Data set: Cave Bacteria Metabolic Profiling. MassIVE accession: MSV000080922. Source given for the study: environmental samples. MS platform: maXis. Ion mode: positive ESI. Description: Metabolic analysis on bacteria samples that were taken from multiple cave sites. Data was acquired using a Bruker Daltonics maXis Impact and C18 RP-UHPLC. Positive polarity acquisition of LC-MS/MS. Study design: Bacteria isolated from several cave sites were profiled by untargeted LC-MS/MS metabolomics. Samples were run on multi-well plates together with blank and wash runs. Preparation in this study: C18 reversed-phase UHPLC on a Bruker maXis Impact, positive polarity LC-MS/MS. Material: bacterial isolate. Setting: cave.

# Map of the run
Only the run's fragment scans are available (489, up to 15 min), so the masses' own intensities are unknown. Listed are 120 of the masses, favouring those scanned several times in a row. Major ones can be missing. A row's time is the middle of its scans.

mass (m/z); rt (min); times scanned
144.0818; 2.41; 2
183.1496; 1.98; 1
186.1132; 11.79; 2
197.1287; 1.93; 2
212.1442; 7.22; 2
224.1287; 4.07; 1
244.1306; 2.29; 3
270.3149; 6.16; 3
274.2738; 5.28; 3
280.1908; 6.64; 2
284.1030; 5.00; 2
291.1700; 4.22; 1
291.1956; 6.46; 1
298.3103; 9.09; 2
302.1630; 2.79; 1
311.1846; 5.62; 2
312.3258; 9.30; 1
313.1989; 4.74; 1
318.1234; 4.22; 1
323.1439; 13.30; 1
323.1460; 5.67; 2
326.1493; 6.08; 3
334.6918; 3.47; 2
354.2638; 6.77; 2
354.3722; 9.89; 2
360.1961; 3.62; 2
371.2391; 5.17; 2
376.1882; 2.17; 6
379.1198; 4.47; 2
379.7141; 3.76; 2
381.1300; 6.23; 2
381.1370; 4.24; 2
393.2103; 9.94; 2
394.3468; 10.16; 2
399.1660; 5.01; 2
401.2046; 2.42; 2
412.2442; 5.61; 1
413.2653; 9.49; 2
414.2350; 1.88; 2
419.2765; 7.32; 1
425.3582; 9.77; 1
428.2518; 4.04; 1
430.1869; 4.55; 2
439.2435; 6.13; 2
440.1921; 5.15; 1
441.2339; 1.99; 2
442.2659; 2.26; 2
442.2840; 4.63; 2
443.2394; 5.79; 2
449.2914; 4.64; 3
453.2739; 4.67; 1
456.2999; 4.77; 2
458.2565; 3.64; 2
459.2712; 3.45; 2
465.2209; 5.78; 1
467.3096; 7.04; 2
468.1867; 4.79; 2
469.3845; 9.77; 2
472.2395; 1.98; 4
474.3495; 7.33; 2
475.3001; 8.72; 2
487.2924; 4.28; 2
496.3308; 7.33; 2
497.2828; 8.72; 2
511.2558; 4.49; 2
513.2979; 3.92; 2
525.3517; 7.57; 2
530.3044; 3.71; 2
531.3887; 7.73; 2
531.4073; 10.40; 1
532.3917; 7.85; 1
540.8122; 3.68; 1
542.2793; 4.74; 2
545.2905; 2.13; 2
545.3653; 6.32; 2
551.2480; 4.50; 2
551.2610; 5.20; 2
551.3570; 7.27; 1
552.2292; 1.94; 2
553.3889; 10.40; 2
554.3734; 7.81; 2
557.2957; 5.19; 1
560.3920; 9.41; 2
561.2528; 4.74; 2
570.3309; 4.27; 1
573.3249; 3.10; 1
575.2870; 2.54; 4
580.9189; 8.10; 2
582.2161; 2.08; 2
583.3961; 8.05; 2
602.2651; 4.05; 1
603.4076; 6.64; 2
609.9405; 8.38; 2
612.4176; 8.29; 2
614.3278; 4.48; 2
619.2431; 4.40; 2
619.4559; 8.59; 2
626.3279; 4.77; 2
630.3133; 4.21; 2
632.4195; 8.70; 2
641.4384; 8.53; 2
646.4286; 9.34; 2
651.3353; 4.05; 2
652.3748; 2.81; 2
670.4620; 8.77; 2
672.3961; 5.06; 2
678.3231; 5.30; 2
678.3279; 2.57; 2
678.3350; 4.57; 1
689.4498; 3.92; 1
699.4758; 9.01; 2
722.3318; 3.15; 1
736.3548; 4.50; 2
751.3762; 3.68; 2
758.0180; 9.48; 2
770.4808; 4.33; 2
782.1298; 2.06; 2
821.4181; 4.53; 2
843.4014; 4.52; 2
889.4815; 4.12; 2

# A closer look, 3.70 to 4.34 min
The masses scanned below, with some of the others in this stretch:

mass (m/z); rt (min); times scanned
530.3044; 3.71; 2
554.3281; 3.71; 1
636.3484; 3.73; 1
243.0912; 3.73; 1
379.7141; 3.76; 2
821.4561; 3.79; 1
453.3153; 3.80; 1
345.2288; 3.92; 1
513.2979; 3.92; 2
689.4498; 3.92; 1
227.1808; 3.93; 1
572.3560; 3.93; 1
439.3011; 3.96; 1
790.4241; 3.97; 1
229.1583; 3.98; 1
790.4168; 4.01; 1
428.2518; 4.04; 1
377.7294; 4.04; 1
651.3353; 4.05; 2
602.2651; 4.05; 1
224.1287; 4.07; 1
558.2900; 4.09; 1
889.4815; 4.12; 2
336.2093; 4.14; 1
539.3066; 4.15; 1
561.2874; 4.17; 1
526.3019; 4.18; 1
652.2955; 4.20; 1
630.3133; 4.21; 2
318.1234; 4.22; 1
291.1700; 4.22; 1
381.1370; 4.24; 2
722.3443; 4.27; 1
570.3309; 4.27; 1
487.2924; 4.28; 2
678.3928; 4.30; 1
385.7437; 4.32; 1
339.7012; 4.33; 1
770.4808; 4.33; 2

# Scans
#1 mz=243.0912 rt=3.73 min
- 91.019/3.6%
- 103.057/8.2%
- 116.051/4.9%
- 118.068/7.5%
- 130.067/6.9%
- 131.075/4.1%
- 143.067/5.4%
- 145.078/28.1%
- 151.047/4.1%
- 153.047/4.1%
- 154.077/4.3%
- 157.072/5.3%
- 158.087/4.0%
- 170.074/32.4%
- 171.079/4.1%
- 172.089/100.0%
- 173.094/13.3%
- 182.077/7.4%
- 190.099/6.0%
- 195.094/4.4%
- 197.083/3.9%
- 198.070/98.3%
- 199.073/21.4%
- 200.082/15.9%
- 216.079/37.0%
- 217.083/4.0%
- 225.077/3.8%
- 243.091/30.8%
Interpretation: Ranked ion formulas (unconfirmed): C9H15N4O2S+, score 0.17. Losses from the precursor: HCN to 216.079, CH3NO to 198.070.

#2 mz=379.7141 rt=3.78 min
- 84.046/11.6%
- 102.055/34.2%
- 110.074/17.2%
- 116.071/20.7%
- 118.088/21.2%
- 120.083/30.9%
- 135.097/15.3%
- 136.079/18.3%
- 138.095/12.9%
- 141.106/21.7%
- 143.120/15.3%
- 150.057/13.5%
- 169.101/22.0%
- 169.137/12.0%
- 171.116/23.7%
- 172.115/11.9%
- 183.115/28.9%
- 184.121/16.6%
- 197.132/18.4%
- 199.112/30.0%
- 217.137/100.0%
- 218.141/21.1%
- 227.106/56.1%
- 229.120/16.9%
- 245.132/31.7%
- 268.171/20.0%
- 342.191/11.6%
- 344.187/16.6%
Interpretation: Low-mass fragments fit 143.120 C7H15N2O+, 118.088 C5H12NO2+, 116.071 C5H10NO2+, 102.055 C4H8NO2+, 84.046 C4H6NO+.

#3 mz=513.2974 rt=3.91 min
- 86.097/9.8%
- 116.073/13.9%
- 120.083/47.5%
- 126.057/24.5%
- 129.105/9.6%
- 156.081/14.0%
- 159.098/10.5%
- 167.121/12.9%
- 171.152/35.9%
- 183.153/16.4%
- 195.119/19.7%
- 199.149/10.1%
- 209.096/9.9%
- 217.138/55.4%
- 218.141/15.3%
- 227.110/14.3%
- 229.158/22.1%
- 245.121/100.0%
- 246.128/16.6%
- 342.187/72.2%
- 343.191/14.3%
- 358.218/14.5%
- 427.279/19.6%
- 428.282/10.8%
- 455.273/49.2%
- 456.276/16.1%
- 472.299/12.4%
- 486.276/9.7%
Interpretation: Low-mass fragments fit 126.057 C6H8NO2+, 86.097 C5H12N+.

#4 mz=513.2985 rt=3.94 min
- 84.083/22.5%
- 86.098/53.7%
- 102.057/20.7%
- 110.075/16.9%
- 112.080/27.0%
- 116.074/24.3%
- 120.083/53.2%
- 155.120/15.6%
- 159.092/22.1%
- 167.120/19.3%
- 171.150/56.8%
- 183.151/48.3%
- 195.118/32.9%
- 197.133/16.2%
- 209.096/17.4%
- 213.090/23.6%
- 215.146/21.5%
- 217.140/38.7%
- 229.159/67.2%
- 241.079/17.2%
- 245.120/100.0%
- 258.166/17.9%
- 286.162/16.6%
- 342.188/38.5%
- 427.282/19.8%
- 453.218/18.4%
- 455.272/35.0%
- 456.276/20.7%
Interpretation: Low-mass fragments fit 86.098 C5H12N+, 84.083 C5H10N+. Often a marker: 86.098 (leucine or isoleucine immonium), 84.083 (lysine or pipecolate immonium); isomers are possible.

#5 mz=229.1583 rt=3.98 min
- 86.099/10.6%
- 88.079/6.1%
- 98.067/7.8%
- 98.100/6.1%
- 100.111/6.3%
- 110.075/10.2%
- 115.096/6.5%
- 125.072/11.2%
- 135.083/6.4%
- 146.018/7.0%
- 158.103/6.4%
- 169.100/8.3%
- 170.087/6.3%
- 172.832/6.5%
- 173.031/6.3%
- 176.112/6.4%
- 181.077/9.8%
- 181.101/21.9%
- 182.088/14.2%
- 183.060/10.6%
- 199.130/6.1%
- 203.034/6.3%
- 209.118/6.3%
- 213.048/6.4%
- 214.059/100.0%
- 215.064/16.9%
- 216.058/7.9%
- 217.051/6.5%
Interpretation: Unassigned.

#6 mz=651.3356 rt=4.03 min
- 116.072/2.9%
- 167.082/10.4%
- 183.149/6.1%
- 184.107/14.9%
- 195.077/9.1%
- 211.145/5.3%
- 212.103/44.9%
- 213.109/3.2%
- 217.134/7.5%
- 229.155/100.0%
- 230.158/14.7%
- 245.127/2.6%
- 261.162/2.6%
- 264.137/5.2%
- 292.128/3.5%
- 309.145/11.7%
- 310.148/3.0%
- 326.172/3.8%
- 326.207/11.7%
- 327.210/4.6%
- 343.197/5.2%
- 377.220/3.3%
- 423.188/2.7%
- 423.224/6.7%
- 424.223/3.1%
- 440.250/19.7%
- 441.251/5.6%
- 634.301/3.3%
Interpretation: C30H47N6O10+; most likely C30H46N6O10 as [M+H]+. No structure assigned. This scan alone may not settle the call.
Peaks:
- m/z 167.082 C8H11N2O2+
- m/z 183.149 C10H19N2O+
- m/z 184.107 C8H14N3O2+
- m/z 195.077 C9H11N2O3+
- m/z 211.145 C11H19N2O2+
- m/z 212.103 C9H14N3O3+
- m/z 217.134 C13H17N2O+
- m/z 229.155 C11H21N2O3+

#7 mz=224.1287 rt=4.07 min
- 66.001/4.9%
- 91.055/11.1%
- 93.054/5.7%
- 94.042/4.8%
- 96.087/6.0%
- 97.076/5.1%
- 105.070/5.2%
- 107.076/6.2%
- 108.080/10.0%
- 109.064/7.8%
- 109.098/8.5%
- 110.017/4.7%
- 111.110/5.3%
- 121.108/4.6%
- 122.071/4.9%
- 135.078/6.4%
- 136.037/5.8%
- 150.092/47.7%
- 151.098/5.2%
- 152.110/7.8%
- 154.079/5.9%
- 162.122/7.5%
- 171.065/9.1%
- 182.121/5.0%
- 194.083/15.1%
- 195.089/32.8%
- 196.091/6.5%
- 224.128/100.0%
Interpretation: Tentative composition C12H18NO3+.
Peaks:
- m/z 91.055 C7H7+
- m/z 93.054 C3H9O3+
- m/z 105.070 C8H9+
- m/z 108.080 C7H10N+
- m/z 109.064 C7H9O+
- m/z 150.092 C9H12NO+ (loss of C3H6O2)
- m/z 194.083 C10H12NO3+ (loss of C2H6)
- m/z 224.128 precursor

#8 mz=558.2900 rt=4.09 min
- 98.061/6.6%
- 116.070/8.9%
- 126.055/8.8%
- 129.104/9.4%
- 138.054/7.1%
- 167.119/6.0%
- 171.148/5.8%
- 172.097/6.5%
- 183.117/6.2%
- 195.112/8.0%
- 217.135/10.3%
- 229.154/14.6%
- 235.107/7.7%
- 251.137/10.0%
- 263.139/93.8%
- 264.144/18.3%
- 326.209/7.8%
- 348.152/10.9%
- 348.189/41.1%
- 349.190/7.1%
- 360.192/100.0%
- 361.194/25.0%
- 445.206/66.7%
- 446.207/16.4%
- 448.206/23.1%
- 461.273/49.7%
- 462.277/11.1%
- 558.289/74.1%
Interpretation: C26H41N5NaO7+; most likely C26H41N5O7 as [M+Na]+. No structure assigned.
Peaks:
- m/z 98.061 C5H8NO+
- m/z 116.070 C5H10NO2+
- m/z 126.055 C6H8NO2+
- m/z 129.104 C6H13N2O+
- m/z 167.119 C9H15N2O+
- m/z 172.097 C8H14NO3+
- m/z 183.117 C14H15+
- m/z 217.135 C13H17N2O+
- m/z 558.289 precursor

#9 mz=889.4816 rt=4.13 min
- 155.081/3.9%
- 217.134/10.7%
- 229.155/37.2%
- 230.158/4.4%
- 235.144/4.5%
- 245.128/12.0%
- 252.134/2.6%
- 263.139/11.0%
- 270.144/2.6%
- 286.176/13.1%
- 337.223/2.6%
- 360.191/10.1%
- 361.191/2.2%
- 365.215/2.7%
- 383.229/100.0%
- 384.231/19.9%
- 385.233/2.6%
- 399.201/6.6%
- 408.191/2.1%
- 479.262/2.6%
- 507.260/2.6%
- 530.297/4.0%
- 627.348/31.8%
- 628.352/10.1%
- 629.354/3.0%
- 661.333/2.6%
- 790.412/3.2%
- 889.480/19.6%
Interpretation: Tentatively CCC(C)C(NC(=O)C1CCCN1C(=O)CNC(=O)C1CCCN1C(=O)C(Cc1ccccc1)NC(=O)C1CCCN1C(=O)C(Cc1ccc(O)cc1)NC(=O)C(N)C(C)C)C(=O)O or a related isomer (C46H64N8O10, [M+H]+).
Peaks:
- m/z 217.134 C13H17N2O+
- m/z 889.480 precursor
Chance of each structure for C46H64N8O10 [M+H]+:
- CCC(C)C(NC(=O)C1CCCN1C(=O)CNC(=O)C1CCCN1C(=O)C(Cc1ccccc1)NC(=O)C1CCCN1C(=O)C(Cc1ccc(O)cc1)NC(=O)C(N)C(C)C)C(=O)O (0.38)
- other (0.62)

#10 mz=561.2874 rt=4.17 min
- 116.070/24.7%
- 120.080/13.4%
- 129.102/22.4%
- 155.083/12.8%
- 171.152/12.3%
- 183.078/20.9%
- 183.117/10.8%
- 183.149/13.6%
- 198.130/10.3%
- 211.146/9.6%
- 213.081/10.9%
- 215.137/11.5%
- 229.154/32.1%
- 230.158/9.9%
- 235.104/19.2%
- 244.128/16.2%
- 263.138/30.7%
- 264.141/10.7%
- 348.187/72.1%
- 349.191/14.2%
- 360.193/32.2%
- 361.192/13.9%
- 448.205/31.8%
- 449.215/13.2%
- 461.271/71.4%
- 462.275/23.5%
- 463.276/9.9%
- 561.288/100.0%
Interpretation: C26H42N4NaO8+; most likely C26H42N4O8 as [M+Na]+. No structure assigned. Another ion of the same compound would help confirm this.
Peaks:
- m/z 116.070 C5H10NO2+
- m/z 129.102 C6H13N2O+
- m/z 183.117 C14H15+
- m/z 183.149 C10H19N2O+
- m/z 198.130 C14H16N+
- m/z 213.081 C4H13N4O6+
- m/z 348.187 C16H27N3NaO4+
- m/z 561.288 precursor

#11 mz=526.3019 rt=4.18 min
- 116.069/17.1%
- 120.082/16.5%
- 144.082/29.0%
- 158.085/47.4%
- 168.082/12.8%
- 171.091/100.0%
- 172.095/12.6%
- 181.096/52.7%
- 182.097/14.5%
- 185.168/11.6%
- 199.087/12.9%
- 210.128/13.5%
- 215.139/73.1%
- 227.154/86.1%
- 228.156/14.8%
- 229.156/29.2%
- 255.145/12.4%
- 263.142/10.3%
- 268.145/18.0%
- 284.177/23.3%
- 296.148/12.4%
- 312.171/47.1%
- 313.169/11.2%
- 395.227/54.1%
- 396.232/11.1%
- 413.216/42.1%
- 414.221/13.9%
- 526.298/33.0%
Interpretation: Low-mass fragments fit 116.069 C5H10NO2+.

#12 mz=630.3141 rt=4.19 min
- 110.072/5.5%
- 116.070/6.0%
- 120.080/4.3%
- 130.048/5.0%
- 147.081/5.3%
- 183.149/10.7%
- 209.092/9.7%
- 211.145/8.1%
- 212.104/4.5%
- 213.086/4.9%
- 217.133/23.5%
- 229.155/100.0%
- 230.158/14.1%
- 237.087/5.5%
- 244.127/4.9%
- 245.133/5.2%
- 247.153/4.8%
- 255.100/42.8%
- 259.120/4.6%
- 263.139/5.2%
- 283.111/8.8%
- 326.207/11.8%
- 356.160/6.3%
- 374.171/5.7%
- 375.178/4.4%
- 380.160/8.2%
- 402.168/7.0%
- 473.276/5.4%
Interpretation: C31H44N5O9+; most likely C31H43N5O9 as [M+H]+. No structure assigned. This scan alone may not settle the call.
Peaks:
- m/z 110.072 C5H8N3+
- m/z 116.070 C5H10NO2+
- m/z 120.080 C8H10N+
- m/z 147.081 C10H11O+
- m/z 183.149 C10H19N2O+
- m/z 209.092 C10H13N2O3+
- m/z 211.145 C11H19N2O2+
- m/z 212.104 C9H14N3O3+
- m/z 213.086 C9H13N2O4+
- m/z 217.133 C13H17N2O+
- m/z 229.155 C11H21N2O3+
- m/z 237.087 C11H13N2O4+
- m/z 245.133 C19H17+
- m/z 263.139 C14H19N2O3+
- m/z 402.168 C20H24N3O6+

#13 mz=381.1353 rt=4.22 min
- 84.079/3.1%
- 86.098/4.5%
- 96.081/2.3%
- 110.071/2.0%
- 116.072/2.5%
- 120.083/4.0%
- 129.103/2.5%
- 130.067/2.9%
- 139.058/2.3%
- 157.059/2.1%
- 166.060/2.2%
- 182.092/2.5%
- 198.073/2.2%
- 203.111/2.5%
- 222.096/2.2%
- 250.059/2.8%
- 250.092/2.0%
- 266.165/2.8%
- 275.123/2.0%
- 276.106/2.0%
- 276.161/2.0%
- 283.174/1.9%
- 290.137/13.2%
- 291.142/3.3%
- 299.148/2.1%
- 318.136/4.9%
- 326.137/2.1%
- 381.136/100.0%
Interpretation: Low-mass fragments fit 116.072 C5H10NO2+, 86.098 C5H12N+, 84.079 C5H10N+. Often a marker: 86.098 (leucine or isoleucine immonium), 84.079 (lysine or pipecolate immonium); isomers are possible.

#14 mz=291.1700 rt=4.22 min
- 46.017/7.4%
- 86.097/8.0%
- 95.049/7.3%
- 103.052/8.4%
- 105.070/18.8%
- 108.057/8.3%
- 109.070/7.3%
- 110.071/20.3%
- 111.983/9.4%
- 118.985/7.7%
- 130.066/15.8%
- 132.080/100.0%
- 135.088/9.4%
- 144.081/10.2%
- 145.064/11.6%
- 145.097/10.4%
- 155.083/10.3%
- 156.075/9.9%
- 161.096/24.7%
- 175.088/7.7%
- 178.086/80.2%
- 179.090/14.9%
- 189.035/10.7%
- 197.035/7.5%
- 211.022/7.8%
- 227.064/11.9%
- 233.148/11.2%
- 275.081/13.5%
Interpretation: C16H23N2O3+; most likely C16H22N2O3 as [M+H]+. No structure assigned. This scan alone may not settle the call.
Peaks:
- m/z 86.097 C5H12N+
- m/z 95.049 C6H7O+
- m/z 103.052 C3H7N2O2+
- m/z 105.070 C8H9+
- m/z 130.066 C9H8N+
- m/z 132.080 C9H10N+
- m/z 144.081 C10H10N+
- m/z 145.064 C10H9O+
- m/z 145.097 C6H13N2O2+
- m/z 155.083 C7H11N2O2+
- m/z 161.096 C11H13O+
- m/z 175.088 C10H11N2O+
- m/z 178.086 C10H12NO2+

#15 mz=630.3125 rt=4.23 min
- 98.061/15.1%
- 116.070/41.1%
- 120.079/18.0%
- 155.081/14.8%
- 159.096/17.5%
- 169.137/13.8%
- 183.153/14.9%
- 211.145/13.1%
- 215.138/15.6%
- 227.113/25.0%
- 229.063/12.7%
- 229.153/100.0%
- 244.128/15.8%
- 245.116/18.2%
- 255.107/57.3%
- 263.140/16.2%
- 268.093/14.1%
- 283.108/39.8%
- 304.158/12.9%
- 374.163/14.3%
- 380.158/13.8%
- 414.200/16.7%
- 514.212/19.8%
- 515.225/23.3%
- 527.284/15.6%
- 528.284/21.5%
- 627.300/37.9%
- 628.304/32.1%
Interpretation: C31H44N5O9+; most likely C31H43N5O9 as [M+H]+. No structure assigned. This scan alone may not settle the call.
Peaks:
- m/z 98.061 C5H8NO+
- m/z 116.070 C5H10NO2+
- m/z 120.079 C8H10N+
- m/z 155.081 C7H11N2O2+
- m/z 211.145 C11H19N2O2+
- m/z 215.138 C10H19N2O3+
- m/z 229.153 C11H21N2O3+
- m/z 244.128 C10H18N3O4+
- m/z 263.140 C14H19N2O3+
- m/z 268.093 C11H14N3O5+
- m/z 283.108 C16H15N2O3+
- m/z 527.284 C28H39N4O6+
- m/z 528.284 C27H38N5O6+

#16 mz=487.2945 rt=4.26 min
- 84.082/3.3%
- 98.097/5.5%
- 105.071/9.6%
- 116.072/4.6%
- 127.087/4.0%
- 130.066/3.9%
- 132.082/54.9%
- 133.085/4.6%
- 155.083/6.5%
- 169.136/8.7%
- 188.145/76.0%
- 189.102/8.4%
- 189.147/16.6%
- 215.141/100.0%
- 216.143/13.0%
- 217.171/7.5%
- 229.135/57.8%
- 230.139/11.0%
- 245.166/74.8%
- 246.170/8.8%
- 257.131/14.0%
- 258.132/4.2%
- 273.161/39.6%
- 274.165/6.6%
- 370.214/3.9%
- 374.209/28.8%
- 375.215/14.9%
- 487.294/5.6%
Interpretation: C26H39N4O5+; most likely C26H38N4O5 as [M+H]+. No structure assigned.
Peaks:
- m/z 98.097 C6H12N+
- m/z 105.071 C8H9+
- m/z 116.072 C5H10NO2+
- m/z 132.082 C9H10N+
- m/z 155.083 C7H11N2O2+
- m/z 169.136 C9H17N2O+
- m/z 188.145 C13H18N+
- m/z 189.102 C11H13N2O+
- m/z 217.171 C14H21N2+
- m/z 229.135 C14H17N2O+
- m/z 245.166 C15H21N2O+
- m/z 273.161 C16H21N2O2+
- m/z 487.294 precursor

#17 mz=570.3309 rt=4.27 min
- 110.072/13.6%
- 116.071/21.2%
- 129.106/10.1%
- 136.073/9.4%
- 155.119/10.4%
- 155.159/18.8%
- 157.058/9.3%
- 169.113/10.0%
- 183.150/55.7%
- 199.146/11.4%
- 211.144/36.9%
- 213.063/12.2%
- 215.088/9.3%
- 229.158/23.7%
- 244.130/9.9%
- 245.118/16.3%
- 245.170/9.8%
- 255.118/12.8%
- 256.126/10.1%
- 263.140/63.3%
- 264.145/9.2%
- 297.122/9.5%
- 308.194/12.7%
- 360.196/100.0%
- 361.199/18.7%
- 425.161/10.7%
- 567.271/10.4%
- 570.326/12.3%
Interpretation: C30H44N5O6+; most likely C30H43N5O6 as [M+H]+. No structure assigned. This scan alone may not settle the call.
Peaks:
- m/z 110.072 C5H8N3+
- m/z 116.071 C5H10NO2+
- m/z 155.119 C8H15N2O+
- m/z 183.150 C10H19N2O+
- m/z 211.144 C11H19N2O2+
- m/z 213.063 C7H9N4O4+
- m/z 215.088 C17H11+
- m/z 229.158 C16H21O+
- m/z 244.130 C10H18N3O4+
- m/z 245.118 C15H17O3+
- m/z 255.118 C20H15+
- m/z 256.126 C6H18N5O6+
- m/z 570.326 precursor
Chance of each structure for C30H43N5O6 [M+H]+:
- CC(C)CC(N)C(=O)N1CCCC1C(=O)N1CCCC1C(=O)N1CCCC1C(=O)NC(Cc1ccccc1)C(=O)O (0.17)
- CCC(C)C(NC(=O)C1CCCN1)C(=O)N1CCCC1C(=O)N1CCCC1C(=O)NC(Cc1ccccc1)C(=O)O (in silico) (0.03)
- other (0.80)

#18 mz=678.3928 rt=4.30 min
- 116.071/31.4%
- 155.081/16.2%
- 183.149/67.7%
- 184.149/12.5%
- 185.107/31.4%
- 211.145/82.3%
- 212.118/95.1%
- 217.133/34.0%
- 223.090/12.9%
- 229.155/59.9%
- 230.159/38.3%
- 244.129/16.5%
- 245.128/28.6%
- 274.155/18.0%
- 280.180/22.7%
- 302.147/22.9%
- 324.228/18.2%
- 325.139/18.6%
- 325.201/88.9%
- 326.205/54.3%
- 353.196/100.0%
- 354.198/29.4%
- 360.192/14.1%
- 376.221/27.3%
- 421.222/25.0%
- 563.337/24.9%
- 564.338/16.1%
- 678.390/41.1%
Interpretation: Low-mass fragments fit 116.071 C5H10NO2+.

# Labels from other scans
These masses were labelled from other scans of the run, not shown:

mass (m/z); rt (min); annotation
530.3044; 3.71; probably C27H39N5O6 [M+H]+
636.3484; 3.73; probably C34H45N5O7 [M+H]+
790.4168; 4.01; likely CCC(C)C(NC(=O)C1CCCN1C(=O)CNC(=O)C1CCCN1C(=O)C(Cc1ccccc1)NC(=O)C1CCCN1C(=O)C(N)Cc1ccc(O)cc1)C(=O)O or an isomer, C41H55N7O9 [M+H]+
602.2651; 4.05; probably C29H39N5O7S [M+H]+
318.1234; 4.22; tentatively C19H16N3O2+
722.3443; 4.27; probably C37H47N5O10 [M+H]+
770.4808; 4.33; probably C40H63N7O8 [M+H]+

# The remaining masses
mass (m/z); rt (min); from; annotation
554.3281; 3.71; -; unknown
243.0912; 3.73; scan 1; unknown
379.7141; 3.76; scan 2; unknown
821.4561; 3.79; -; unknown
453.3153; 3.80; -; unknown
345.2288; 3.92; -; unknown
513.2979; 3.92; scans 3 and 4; unknown
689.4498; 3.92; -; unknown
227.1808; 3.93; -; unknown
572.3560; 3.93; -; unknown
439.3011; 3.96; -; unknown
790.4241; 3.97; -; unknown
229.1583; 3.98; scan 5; unknown
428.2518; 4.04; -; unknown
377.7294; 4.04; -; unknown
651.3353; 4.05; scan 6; probably C30H46N6O10 [M+H]+
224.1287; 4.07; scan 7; tentatively C12H18NO3+
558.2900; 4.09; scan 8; probably C26H41N5O7 [M+Na]+
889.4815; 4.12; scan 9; tentatively CCC(C)C(NC(=O)C1CCCN1C(=O)CNC(=O)C1CCCN1C(=O)C(Cc1ccccc1)NC(=O)C1CCCN1C(=O)C(Cc1ccc(O)cc1)NC(=O)C(N)C(C)C)C(=O)O or an isomer, C46H64N8O10 [M+H]+
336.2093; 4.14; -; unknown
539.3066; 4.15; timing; probably [M+H]+ of the molecule that gives 561.2874 (C26H42N4O8)
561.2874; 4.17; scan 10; probably C26H42N4O8 [M+Na]+
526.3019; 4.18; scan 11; unknown
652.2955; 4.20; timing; probably [M+Na]+ of the molecule that gives 630.3133 (C31H43N5O9)
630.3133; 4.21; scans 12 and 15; probably C31H43N5O9 [M+H]+
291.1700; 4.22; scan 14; probably C16H22N2O3 [M+H]+
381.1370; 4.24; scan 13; unknown
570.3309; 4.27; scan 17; probably C30H43N5O6 [M+H]+
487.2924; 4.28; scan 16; probably C26H38N4O5 [M+H]+
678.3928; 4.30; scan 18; unknown
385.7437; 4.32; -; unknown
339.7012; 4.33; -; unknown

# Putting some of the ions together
- At 4.17 min, 2 masses probably come from one molecule, C26H42N4O8: 561.2874 [M+Na]+ and 539.3066 [M+H]+.
- At 4.21 min, 2 masses probably come from one molecule, C31H43N5O9: 630.3133 [M+H]+ and 652.2955 [M+Na]+.